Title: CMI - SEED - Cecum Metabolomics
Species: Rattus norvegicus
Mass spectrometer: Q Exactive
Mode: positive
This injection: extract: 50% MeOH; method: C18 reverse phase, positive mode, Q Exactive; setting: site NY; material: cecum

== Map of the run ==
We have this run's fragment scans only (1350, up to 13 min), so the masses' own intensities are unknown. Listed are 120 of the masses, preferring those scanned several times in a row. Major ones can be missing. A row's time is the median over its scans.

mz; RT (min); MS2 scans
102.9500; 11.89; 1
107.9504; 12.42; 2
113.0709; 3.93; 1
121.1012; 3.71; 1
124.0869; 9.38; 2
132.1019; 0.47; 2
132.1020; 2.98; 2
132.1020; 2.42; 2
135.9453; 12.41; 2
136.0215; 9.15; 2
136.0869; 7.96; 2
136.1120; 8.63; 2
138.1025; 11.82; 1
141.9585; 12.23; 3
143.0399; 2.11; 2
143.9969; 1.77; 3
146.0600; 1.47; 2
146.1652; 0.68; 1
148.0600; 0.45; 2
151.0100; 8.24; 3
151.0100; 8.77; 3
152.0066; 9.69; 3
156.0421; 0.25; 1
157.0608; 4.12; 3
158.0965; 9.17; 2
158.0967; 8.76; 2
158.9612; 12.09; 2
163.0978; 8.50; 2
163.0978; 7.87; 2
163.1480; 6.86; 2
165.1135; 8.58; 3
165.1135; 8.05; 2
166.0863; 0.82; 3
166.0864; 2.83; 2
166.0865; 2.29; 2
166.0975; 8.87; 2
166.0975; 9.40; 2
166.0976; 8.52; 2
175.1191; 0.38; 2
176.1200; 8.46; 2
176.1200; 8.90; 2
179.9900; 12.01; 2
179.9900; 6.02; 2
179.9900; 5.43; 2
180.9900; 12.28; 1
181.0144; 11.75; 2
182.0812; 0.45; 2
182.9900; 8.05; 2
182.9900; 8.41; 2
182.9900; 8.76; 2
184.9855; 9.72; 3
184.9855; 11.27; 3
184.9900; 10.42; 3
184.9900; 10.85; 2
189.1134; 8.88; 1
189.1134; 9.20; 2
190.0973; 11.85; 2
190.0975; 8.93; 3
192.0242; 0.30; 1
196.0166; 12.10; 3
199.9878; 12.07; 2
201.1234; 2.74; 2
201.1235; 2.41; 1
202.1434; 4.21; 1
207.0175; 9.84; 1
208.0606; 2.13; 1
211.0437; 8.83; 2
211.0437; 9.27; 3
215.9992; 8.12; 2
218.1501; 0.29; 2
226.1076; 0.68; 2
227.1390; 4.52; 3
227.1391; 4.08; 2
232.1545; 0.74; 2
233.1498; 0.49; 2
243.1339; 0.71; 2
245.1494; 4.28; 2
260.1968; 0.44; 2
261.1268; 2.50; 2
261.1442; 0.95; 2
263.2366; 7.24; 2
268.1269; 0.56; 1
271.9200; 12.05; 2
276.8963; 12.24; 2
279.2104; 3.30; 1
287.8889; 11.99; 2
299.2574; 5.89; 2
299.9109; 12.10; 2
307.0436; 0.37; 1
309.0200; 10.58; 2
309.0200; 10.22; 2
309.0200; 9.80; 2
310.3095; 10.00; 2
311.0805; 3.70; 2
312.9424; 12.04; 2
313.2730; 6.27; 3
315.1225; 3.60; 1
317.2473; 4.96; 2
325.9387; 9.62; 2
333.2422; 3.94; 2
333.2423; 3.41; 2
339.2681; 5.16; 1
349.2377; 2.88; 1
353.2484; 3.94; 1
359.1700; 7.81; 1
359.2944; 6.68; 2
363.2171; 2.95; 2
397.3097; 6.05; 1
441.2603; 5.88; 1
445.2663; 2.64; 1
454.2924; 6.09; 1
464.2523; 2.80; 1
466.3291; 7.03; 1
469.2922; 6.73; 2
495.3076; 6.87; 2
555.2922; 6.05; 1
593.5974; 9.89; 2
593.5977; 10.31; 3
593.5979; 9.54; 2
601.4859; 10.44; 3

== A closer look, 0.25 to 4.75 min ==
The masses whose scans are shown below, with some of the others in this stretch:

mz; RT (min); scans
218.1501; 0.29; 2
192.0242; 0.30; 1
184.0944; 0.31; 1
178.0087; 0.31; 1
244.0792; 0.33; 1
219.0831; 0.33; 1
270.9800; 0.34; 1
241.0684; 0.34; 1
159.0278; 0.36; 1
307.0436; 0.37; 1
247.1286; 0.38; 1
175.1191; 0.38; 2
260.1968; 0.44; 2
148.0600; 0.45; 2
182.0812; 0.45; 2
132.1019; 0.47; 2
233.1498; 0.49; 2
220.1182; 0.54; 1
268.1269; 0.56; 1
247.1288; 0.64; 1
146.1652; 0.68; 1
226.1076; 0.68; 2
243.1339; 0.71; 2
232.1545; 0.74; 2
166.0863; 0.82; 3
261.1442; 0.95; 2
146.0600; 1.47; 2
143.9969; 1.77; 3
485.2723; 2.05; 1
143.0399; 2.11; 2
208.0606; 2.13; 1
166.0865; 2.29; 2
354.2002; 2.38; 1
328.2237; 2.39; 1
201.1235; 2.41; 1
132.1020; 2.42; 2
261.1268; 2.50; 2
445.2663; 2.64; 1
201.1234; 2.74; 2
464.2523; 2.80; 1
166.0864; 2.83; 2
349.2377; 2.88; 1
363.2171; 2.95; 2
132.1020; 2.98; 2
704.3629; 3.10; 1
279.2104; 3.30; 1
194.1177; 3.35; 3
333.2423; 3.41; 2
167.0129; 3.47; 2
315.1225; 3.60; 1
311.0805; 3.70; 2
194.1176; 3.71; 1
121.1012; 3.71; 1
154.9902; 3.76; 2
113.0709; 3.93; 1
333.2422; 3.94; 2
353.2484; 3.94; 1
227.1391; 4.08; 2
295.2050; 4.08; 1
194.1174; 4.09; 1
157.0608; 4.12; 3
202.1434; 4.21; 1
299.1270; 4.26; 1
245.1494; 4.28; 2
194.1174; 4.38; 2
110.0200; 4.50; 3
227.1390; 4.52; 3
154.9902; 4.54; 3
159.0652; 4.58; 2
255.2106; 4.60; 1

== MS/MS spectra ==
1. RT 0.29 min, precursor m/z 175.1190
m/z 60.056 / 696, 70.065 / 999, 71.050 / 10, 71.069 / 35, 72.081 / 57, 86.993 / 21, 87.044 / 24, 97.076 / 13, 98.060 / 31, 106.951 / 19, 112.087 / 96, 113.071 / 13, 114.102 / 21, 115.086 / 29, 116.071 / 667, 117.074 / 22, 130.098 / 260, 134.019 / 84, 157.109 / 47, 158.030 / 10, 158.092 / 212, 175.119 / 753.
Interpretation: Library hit: Arginine; C6H14N4O2; [M+H]+; N=C(N)NCCCC(N)C(=O)O. Compound class: Organic acids and derivatives / Carboxylic acids and derivatives.
Assigned peaks:
- 175.119: C6H15N4O2+ precursor
- 158.092: C6H12N3O2+ (loss of NH3)
- 157.109: C6H13N4O+ (loss of H2O)
- 130.098: C5H12N3O+ (loss of CH3NO)
- 116.071: C5H10NO2+ (loss of CH5N3)
- 115.086: C5H11N2O+ (loss of CH4N2O)
- 114.102: C5H12N3+ (loss of CH3NO2)
- 113.071: C5H9N2O+ (loss of CH6N2O)
- 112.087: C5H10N3+ (loss of CH5NO2)
- 98.060: C5H8NO+ (loss of CH7N3O)
- 97.076: C5H9N2+ (loss of CH6N2O2)
- 72.081: C4H10N+
- 71.050: C4H7O+
- 70.065: C4H8N+

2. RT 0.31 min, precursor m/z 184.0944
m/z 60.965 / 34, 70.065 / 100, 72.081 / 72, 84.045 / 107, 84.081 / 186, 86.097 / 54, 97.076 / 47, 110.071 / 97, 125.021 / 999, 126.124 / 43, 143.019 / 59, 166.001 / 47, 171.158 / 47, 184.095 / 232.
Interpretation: Tentatively Carnitine, C[N+](C)(C)CC(O)CC(=O)O (C7H15NO3, [M+Na]+). Confidence 0.56.
Possible structures for C7H16NO3 [M+Na]+ (probability):
- Carnitine, C[N+](C)(C)CC(O)CC(=O)O: 0.56
- not listed: 0.44
Assigned peaks:
- 184.095: C7H15NNaO3+ precursor
- 125.021: C4H6NaO3+ (loss of C3H9N)
- 86.097: C5H12N+ (loss of C2H3NaO3)
- 84.081: C5H10N+
- 84.045: C4H6NO+
- 72.081: C4H10N+
- 70.065: C4H8N+

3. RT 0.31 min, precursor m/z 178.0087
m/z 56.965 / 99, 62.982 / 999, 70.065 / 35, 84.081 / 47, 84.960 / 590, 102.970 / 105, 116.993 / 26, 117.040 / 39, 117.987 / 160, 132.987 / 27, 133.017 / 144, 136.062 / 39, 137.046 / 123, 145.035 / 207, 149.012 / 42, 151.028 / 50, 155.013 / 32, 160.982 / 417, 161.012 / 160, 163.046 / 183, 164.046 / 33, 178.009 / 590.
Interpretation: Precursor loses NH3 to 160.982, C2H4O2 to 117.987.

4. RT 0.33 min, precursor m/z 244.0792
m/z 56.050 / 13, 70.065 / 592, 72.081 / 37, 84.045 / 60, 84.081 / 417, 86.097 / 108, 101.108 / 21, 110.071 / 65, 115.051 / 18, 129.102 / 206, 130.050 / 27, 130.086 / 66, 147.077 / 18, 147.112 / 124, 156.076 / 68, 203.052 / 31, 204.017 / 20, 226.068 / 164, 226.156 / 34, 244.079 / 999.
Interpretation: [M+Na]+ of C8H15NO6; a weak lead is N-acetylglucosamine, CC(=O)NC1C(O)OC(CO)C(O)C1O or something close to it. Confidence 0.55. Likely class: Organooxygen compounds.
Possible structures for C8H15NO6 [M+Na]+ (probability):
- N-acetylglucosamine, CC(=O)NC1C(O)OC(CO)C(O)C1O: 0.34
- N-Acetyl-D-Mannosamine, CC(=O)NC(C=O)C(O)C(O)C(O)CO: 0.19
- not listed: 0.47
Assigned peaks:
- 244.079: C8H15NNaO6+ precursor
- 226.068: C8H13NNaO5+ (loss of H2O)
- 203.052: C6H12NaO6+ (loss of C2H3N)
- 130.086: C6H12NO2+
- 130.050: C5H8NO3+
- 86.097: C5H12N+
- 84.081: C5H10N+
- 84.045: C4H6NO+
- 72.081: C4H10N+
- 70.065: C4H8N+

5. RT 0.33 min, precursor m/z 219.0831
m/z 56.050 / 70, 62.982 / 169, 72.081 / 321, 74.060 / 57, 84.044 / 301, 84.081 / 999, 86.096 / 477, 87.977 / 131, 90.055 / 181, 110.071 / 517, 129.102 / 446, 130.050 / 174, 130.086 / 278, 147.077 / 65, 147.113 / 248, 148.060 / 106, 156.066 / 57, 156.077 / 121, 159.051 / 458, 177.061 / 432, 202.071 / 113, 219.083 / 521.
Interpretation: Comes out with scan 1, and together they fit one molecule, C6H14N4O2, as [M+H]+ there and [M+2Na-H]+ here. Going by this scan only: Small ions: 110.071 C5H8N3+.

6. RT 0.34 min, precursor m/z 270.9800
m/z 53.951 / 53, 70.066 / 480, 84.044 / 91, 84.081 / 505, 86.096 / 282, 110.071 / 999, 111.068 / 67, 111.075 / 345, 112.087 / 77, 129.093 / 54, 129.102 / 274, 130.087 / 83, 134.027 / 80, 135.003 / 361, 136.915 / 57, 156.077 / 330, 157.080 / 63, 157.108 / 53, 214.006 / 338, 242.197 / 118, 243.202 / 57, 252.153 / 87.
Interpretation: Small ions: 70.066 C4H8N+.

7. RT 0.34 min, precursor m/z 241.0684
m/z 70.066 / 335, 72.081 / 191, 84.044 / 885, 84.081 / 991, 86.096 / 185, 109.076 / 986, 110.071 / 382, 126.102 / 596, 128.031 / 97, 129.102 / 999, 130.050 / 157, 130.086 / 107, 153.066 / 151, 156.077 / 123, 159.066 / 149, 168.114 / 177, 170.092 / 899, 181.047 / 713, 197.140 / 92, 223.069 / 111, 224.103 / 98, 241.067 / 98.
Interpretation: Precursor loses C2H4O2 to 181.047. Small ions: 170.092 C7H12N3O2+, 130.050 C5H8NO3+, 110.071 C5H8N3+, 109.076 C6H9N2+, 84.044 C4H6NO+, 70.066 C4H8N+.

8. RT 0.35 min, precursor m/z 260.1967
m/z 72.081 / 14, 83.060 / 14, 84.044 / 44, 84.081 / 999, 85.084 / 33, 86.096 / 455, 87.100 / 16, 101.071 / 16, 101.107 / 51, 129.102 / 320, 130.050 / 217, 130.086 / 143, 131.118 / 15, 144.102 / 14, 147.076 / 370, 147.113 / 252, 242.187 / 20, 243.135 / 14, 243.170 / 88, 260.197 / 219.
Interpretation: Likely formula C12H25N3O3 ([M+H]+, ion C12H26N3O3+). Confidence 1.00. Likely class: Carboxylic acids and derivatives.
Possible structures for C12H25N3O3 [M+H]+ (probability):
- Lysyl-Isoleucine, CCC(C)C(NC(=O)C(N)CCCCN)C(=O)O: 0.09
- isoleucyl-lysine, CCC(C)C(N)C(=O)NC(CCCCN)C(=O)O: 0.05
- H-Lys-Leu-OH, CC(C)CC(NC(=O)C(N)CCCCN)C(=O)O: 0.05
- 6-amino-2-(2-aminohexanoylamino)hexanoic acid, CCCCC(N)C(=O)NC(CCCCN)C(=O)O: 0.03
- not listed: 0.78
Assigned peaks:
- 260.197: C12H26N3O3+ precursor
- 243.170: C12H23N2O3+ (loss of NH3)
- 147.113: C6H15N2O2+
- 147.076: C5H11N2O3+
- 130.086: C6H12NO2+
- 130.050: C5H8NO3+
- 129.102: C6H13N2O+
- 101.107: C5H13N2+
- 86.096: C5H12N+
- 84.081: C5H10N+
- 84.044: C4H6NO+

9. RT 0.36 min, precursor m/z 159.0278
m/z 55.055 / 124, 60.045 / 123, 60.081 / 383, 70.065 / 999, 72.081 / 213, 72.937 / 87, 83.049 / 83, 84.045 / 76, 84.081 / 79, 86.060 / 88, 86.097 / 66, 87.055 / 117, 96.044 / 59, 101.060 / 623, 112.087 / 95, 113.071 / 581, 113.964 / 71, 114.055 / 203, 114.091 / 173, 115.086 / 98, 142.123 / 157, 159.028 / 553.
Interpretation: Tentative composition C5H4N4NaO+. May be an in-source fragment. Some main peaks are unassigned, so the spectrum may be mixed.

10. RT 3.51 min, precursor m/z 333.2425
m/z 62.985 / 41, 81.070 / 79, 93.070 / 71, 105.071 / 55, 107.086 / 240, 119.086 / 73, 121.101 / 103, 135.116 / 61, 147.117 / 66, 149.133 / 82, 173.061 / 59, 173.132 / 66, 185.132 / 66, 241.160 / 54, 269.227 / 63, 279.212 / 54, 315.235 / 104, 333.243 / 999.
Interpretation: Likely formula C21H32O3 ([M+H]+, ion C21H33O3+). Confidence 0.88. Likely class: Steroids and steroid derivatives.
Assigned peaks:
- 333.243: C21H33O3+ precursor
- 279.212: C21H27+ (loss of 3 H2O)
- 269.227: C20H29+ (loss of CH2O2 + H2O)
- 185.132: C14H17+
- 173.132: C13H17+
- 149.133: C11H17+
- 147.117: C11H15+
- 135.116: C10H15+
- 121.101: C9H13+
- 119.086: C9H11+
- 107.086: C8H11+
- 105.071: C8H9+
- 93.070: C7H9+
- 81.070: C6H9+

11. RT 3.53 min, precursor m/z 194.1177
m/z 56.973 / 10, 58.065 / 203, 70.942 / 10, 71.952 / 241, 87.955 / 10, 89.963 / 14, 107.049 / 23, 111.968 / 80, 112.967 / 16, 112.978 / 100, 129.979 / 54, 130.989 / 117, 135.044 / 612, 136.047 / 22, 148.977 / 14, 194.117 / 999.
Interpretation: Likely formula C11H16NO2 ([M]+, ion C11H16NO2+). Confidence 0.81.
Possible structures for C11H16NO2 [M]+ (probability):
- (4-carboxyphenyl)methyl-trimethylazanium, C[N+](C)(C)Cc1ccc(C(=O)O)cc1: 0.48
- (3-carboxyphenyl)methyl-trimethylazanium, C[N+](C)(C)Cc1cccc(C(=O)O)c1: 0.03
- not listed: 0.49
Assigned peaks:
- 194.117: C11H16NO2+ precursor
- 135.044: C8H7O2+ (loss of C3H9N)
- 58.065: C3H8N+

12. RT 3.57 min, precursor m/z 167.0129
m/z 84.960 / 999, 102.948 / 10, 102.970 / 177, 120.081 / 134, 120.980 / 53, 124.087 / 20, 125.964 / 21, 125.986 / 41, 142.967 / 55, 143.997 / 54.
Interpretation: Likely calcium adduct ion: CaC5H7N2O2+. Confidence 0.86.

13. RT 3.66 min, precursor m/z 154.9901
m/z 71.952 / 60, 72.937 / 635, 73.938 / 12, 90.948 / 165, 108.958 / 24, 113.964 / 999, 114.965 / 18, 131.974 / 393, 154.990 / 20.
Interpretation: Likely inorganic or metal-containing ion. Confidence 0.80.

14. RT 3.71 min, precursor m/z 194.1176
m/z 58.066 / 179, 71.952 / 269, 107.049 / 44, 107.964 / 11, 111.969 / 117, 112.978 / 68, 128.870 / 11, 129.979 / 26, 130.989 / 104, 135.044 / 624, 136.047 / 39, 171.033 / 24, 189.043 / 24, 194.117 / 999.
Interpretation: Likely formula C11H16NO2 ([M]+, ion C11H16NO2+). Confidence 0.81.
Possible structures for C11H16NO2 [M]+ (probability):
- (4-carboxyphenyl)methyl-trimethylazanium, C[N+](C)(C)Cc1ccc(C(=O)O)cc1: 0.48
- (3-carboxyphenyl)methyl-trimethylazanium, C[N+](C)(C)Cc1cccc(C(=O)O)c1: 0.03
- not listed: 0.49
Assigned peaks:
- 194.117: C11H16NO2+ precursor
- 135.044: C8H7O2+ (loss of C3H9N)
- 107.049: C7H7O+ (loss of C4H9NO)
- 58.066: C3H8N+

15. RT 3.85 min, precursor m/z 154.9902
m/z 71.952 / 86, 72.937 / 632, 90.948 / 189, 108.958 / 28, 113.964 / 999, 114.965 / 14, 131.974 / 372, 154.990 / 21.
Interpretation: Likely inorganic or metal-containing ion. Confidence 0.80.

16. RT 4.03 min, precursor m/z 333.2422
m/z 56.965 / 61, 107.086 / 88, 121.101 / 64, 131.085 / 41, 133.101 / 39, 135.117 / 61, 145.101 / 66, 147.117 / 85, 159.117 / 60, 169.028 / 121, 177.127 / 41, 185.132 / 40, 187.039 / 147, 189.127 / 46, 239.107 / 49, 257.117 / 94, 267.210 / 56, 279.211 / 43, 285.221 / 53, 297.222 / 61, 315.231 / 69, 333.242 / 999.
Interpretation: The ion is C21H33O3+. Confidence 0.99.
Assigned peaks:
- 333.242: C21H33O3+ precursor
- 315.231: C21H31O2+ (loss of H2O)
- 297.222: C21H29O+ (loss of 2 H2O)
- 285.221: C20H29O+ (loss of CH4O2)
- 279.211: C21H27+ (loss of 3 H2O)
- 267.210: C20H27+
- 189.127: C13H17O+
- 185.132: C14H17+
- 177.127: C12H17O+
- 159.117: C12H15+
- 147.117: C11H15+
- 145.101: C11H13+
- 135.117: C10H15+
- 133.101: C10H13+
- 131.085: C10H11+
- 121.101: C9H13+
- 107.086: C8H11+

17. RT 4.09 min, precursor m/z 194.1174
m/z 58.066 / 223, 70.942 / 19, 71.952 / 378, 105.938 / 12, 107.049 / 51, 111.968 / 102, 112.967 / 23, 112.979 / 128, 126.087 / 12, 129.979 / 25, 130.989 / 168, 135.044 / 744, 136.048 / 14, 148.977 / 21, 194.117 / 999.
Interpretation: Likely formula C11H16NO2 ([M]+, ion C11H16NO2+). Confidence 0.81.
Possible structures for C11H16NO2 [M]+ (probability):
- (4-carboxyphenyl)methyl-trimethylazanium, C[N+](C)(C)Cc1ccc(C(=O)O)cc1: 0.48
- (3-carboxyphenyl)methyl-trimethylazanium, C[N+](C)(C)Cc1cccc(C(=O)O)c1: 0.03
- not listed: 0.49
Assigned peaks:
- 194.117: C11H16NO2+ precursor
- 135.044: C8H7O2+ (loss of C3H9N)
- 107.049: C7H7O+ (loss of C4H9NO)
- 58.066: C3H8N+

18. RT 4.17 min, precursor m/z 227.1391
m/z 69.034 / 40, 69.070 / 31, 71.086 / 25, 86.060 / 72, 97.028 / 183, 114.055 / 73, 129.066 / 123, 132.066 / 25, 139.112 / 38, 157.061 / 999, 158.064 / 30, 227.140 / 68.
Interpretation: Likely pentobarbital, CCCC(C)C1(CC)C(=O)NC(=O)NC1=O (C11H18N2O3, [M+H]+). Confidence 0.83. Likely class: Diazines.
Possible structures for C11H18N2O3 [M+H]+ (probability):
- pentobarbital, CCCC(C)C1(CC)C(=O)NC(=O)NC1=O: 0.83
- 5-ethyl-5-pentan-3-yl-1,3-diazinane-2,4,6-trione, CCC(CC)C1(CC)C(=O)NC(=O)NC1=O: 0.04
- Amobarbital, CCC1(CCC(C)C)C(=O)N=C(O)NC1=O: 0.03
- not listed: 0.10
Assigned peaks:
- 227.140: C11H19N2O3+ precursor
- 157.061: C6H9N2O3+ (loss of C5H10)
- 129.066: C5H9N2O2+ (loss of C6H10O)
- 114.055: C5H8NO2+
- 97.028: C5H5O2+
- 86.060: C4H8NO+
- 69.034: C4H5O+

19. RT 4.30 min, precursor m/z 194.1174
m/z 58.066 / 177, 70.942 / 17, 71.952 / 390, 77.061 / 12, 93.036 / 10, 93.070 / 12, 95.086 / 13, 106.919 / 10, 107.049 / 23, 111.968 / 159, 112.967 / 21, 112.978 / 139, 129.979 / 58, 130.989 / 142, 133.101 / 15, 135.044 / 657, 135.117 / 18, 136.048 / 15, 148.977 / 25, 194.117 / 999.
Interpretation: Likely formula C11H16NO2 ([M]+, ion C11H16NO2+). Confidence 0.81.
Possible structures for C11H16NO2 [M]+ (probability):
- (4-carboxyphenyl)methyl-trimethylazanium, C[N+](C)(C)Cc1ccc(C(=O)O)cc1: 0.48
- (3-carboxyphenyl)methyl-trimethylazanium, C[N+](C)(C)Cc1cccc(C(=O)O)c1: 0.03
- not listed: 0.49
Assigned peaks:
- 194.117: C11H16NO2+ precursor
- 135.044: C8H7O2+ (loss of C3H9N)
- 58.066: C3H8N+

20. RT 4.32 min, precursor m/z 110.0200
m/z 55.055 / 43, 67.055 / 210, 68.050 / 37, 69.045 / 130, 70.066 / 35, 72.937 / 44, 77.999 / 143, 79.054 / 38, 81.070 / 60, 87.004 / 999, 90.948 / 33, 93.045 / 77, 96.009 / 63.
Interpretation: No confident match or formula.

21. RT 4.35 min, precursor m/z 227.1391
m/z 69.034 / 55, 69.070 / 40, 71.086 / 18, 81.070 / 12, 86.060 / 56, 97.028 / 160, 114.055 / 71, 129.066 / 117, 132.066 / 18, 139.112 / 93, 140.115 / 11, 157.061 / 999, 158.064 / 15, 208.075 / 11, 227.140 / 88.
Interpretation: Likely pentobarbital, CCCC(C)C1(CC)C(=O)NC(=O)NC1=O (C11H18N2O3, [M+H]+). Confidence 0.83. Likely class: Diazines.
Possible structures for C11H18N2O3 [M+H]+ (probability):
- pentobarbital, CCCC(C)C1(CC)C(=O)NC(=O)NC1=O: 0.83
- 5-ethyl-5-pentan-3-yl-1,3-diazinane-2,4,6-trione, CCC(CC)C1(CC)C(=O)NC(=O)NC1=O: 0.04
- Amobarbital, CCC1(CCC(C)C)C(=O)N=C(O)NC1=O: 0.03
- not listed: 0.10
Assigned peaks:
- 227.140: C11H19N2O3+ precursor
- 157.061: C6H9N2O3+ (loss of C5H10)
- 139.112: C9H15O+ (loss of C2H4N2O2)
- 129.066: C5H9N2O2+ (loss of C6H10O)
- 114.055: C5H8NO2+
- 97.028: C5H5O2+
- 86.060: C4H8NO+
- 69.070: C5H9+
- 69.034: C4H5O+

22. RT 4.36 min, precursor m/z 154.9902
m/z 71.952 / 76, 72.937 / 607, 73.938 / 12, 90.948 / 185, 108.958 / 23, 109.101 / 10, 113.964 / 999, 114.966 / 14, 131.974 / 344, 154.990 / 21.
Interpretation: Likely inorganic or metal-containing ion. Confidence 0.80.

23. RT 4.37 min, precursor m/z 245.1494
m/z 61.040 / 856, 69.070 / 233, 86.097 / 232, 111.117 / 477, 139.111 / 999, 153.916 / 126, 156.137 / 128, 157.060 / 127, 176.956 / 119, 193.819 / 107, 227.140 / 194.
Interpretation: Tentatively 2-(carbamoylcarbamoyl)-2-ethyl-3-methylhexanoic acid, CCCC(C)C(CC)(C(=O)O)C(=O)NC(N)=O (C11H20N2O4, [M+H]+). Confidence 0.63. Likely class: Carboxylic acids and derivatives.
Possible structures for C11H20N2O4 [M+H]+ (probability):
- 2-(carbamoylcarbamoyl)-2-ethyl-3-methylhexanoic acid, CCCC(C)C(CC)(C(=O)O)C(=O)NC(N)=O: 0.63
- not listed: 0.37
Assigned peaks:
- 157.060: C6H9N2O3+ (loss of C5H12O)
- 156.137: C9H18NO+ (loss of C2H3NO3)
- 139.111: C9H15O+
- 111.117: C8H15+
- 86.097: C5H12N+
- 69.070: C5H9+

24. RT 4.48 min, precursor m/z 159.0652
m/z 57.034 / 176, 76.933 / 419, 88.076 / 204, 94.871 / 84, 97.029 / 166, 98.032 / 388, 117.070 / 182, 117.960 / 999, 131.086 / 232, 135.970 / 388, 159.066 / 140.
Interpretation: Likely inorganic or metal-containing ion. This scan alone may not settle the call. Confidence 0.78.

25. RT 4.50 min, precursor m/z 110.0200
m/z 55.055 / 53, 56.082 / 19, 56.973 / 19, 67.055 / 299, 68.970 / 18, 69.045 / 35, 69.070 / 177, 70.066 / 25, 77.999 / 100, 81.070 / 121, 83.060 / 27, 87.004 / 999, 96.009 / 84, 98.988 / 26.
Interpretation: Not annotated.

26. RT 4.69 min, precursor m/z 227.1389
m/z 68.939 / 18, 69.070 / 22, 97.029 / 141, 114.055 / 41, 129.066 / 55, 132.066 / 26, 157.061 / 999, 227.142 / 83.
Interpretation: Likely pentobarbital, CCCC(C)C1(CC)C(=O)NC(=O)NC1=O (C11H18N2O3, [M+H]+). Confidence 0.74. Likely class: Azolidines.
Possible structures for C11H18N2O3 [M+H]+ (probability):
- pentobarbital, CCCC(C)C1(CC)C(=O)NC(=O)NC1=O: 0.74
- not listed: 0.26
Assigned peaks:
- 157.061: C6H9N2O3+ (loss of C5H10)
- 129.066: C5H9N2O2+ (loss of C6H10O)
- 114.055: C5H8NO2+
- 97.029: C5H5O2+

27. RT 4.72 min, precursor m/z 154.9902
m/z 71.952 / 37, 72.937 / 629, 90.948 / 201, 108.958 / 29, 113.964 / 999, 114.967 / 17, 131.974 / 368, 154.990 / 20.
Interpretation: Likely inorganic or metal-containing ion. Confidence 0.80.

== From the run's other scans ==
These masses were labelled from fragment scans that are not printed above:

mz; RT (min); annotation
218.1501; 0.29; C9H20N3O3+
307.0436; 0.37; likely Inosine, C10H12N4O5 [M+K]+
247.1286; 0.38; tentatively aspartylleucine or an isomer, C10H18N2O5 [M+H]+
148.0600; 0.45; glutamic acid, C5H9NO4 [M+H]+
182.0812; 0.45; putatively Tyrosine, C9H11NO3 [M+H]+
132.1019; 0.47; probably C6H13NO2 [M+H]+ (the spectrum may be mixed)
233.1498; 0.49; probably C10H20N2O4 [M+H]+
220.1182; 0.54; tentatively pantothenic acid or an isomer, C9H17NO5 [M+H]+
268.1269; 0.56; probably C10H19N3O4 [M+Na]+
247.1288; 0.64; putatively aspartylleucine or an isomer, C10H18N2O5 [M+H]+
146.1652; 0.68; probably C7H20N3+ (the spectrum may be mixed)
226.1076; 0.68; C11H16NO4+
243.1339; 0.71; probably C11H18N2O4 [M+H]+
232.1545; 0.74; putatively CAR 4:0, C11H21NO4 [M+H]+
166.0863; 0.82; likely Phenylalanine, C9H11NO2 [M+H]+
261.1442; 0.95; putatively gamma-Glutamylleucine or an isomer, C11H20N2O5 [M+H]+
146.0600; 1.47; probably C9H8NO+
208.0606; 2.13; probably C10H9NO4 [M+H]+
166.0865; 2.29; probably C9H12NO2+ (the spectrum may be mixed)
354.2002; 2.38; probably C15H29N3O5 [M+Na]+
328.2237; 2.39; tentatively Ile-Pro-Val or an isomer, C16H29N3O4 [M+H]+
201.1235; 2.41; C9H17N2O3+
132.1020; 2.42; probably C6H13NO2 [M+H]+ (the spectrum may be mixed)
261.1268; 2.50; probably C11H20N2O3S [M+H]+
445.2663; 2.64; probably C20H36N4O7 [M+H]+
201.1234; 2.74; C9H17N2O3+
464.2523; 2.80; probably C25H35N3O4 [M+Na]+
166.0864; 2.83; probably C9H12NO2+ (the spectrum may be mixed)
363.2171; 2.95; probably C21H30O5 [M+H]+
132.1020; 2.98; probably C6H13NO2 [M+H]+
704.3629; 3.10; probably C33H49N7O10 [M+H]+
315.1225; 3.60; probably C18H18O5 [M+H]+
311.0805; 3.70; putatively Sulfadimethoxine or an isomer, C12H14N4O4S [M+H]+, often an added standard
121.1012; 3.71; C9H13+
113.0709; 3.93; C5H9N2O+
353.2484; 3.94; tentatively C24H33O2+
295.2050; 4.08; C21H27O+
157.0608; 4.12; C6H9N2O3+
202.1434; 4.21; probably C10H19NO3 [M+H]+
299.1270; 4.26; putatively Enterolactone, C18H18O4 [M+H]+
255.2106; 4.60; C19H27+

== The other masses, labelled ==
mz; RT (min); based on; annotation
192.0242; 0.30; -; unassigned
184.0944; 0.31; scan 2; tentatively Carnitine, C7H15NO3 [M+Na]+
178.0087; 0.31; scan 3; unassigned
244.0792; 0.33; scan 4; tentatively N-acetylglucosamine or an isomer, C8H15NO6 [M+Na]+
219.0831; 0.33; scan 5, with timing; probably [M+2Na-H]+ of the molecule that gives 175.1191 (putatively Arginine)
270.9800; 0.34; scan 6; unassigned
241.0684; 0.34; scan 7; unassigned
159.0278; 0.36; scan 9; tentatively C5H4N4NaO+ (the spectrum may be mixed)
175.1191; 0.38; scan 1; putatively Arginine, C6H14N4O2 [M+H]+
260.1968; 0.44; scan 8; probably C12H25N3O3 [M+H]+
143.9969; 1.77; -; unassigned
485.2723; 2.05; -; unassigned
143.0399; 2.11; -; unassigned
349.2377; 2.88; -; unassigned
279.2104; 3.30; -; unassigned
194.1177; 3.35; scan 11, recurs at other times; probably C11H16NO2 [M]+ (perhaps background, or a peak's tail)
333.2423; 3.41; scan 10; probably C21H32O3 [M+H]+
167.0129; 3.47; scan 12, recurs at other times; probably a calcium adduct ion (perhaps background, or a peak's tail)
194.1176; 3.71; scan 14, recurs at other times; probably C11H16NO2 [M]+ (perhaps background, or a peak's tail)
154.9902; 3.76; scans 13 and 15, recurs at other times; probably an inorganic or metal-containing ion (perhaps background, or a peak's tail)
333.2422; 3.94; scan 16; C21H33O3+
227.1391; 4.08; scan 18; likely pentobarbital, C11H18N2O3 [M+H]+
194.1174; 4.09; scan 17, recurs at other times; probably C11H16NO2 [M]+ (perhaps background, or a peak's tail)
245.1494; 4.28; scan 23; tentatively 2-(carbamoylcarbamoyl)-2-ethyl-3-methylhexanoic acid, C11H20N2O4 [M+H]+
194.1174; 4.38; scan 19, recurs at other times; probably C11H16NO2 [M]+ (perhaps background, or a peak's tail)
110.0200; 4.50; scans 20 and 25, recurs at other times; unassigned (perhaps background, or a peak's tail)
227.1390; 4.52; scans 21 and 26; likely pentobarbital, C11H18N2O3 [M+H]+
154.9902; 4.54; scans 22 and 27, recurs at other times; probably an inorganic or metal-containing ion (perhaps background, or a peak's tail)
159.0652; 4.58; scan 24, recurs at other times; probably an inorganic or metal-containing ion (perhaps background, or a peak's tail)

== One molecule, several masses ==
- At 0.38 min, 2 masses probably come from one molecule, putatively Arginine (C6H14N4O2): 175.1191 [M+H]+ and 219.0831 [M+2Na-H]+.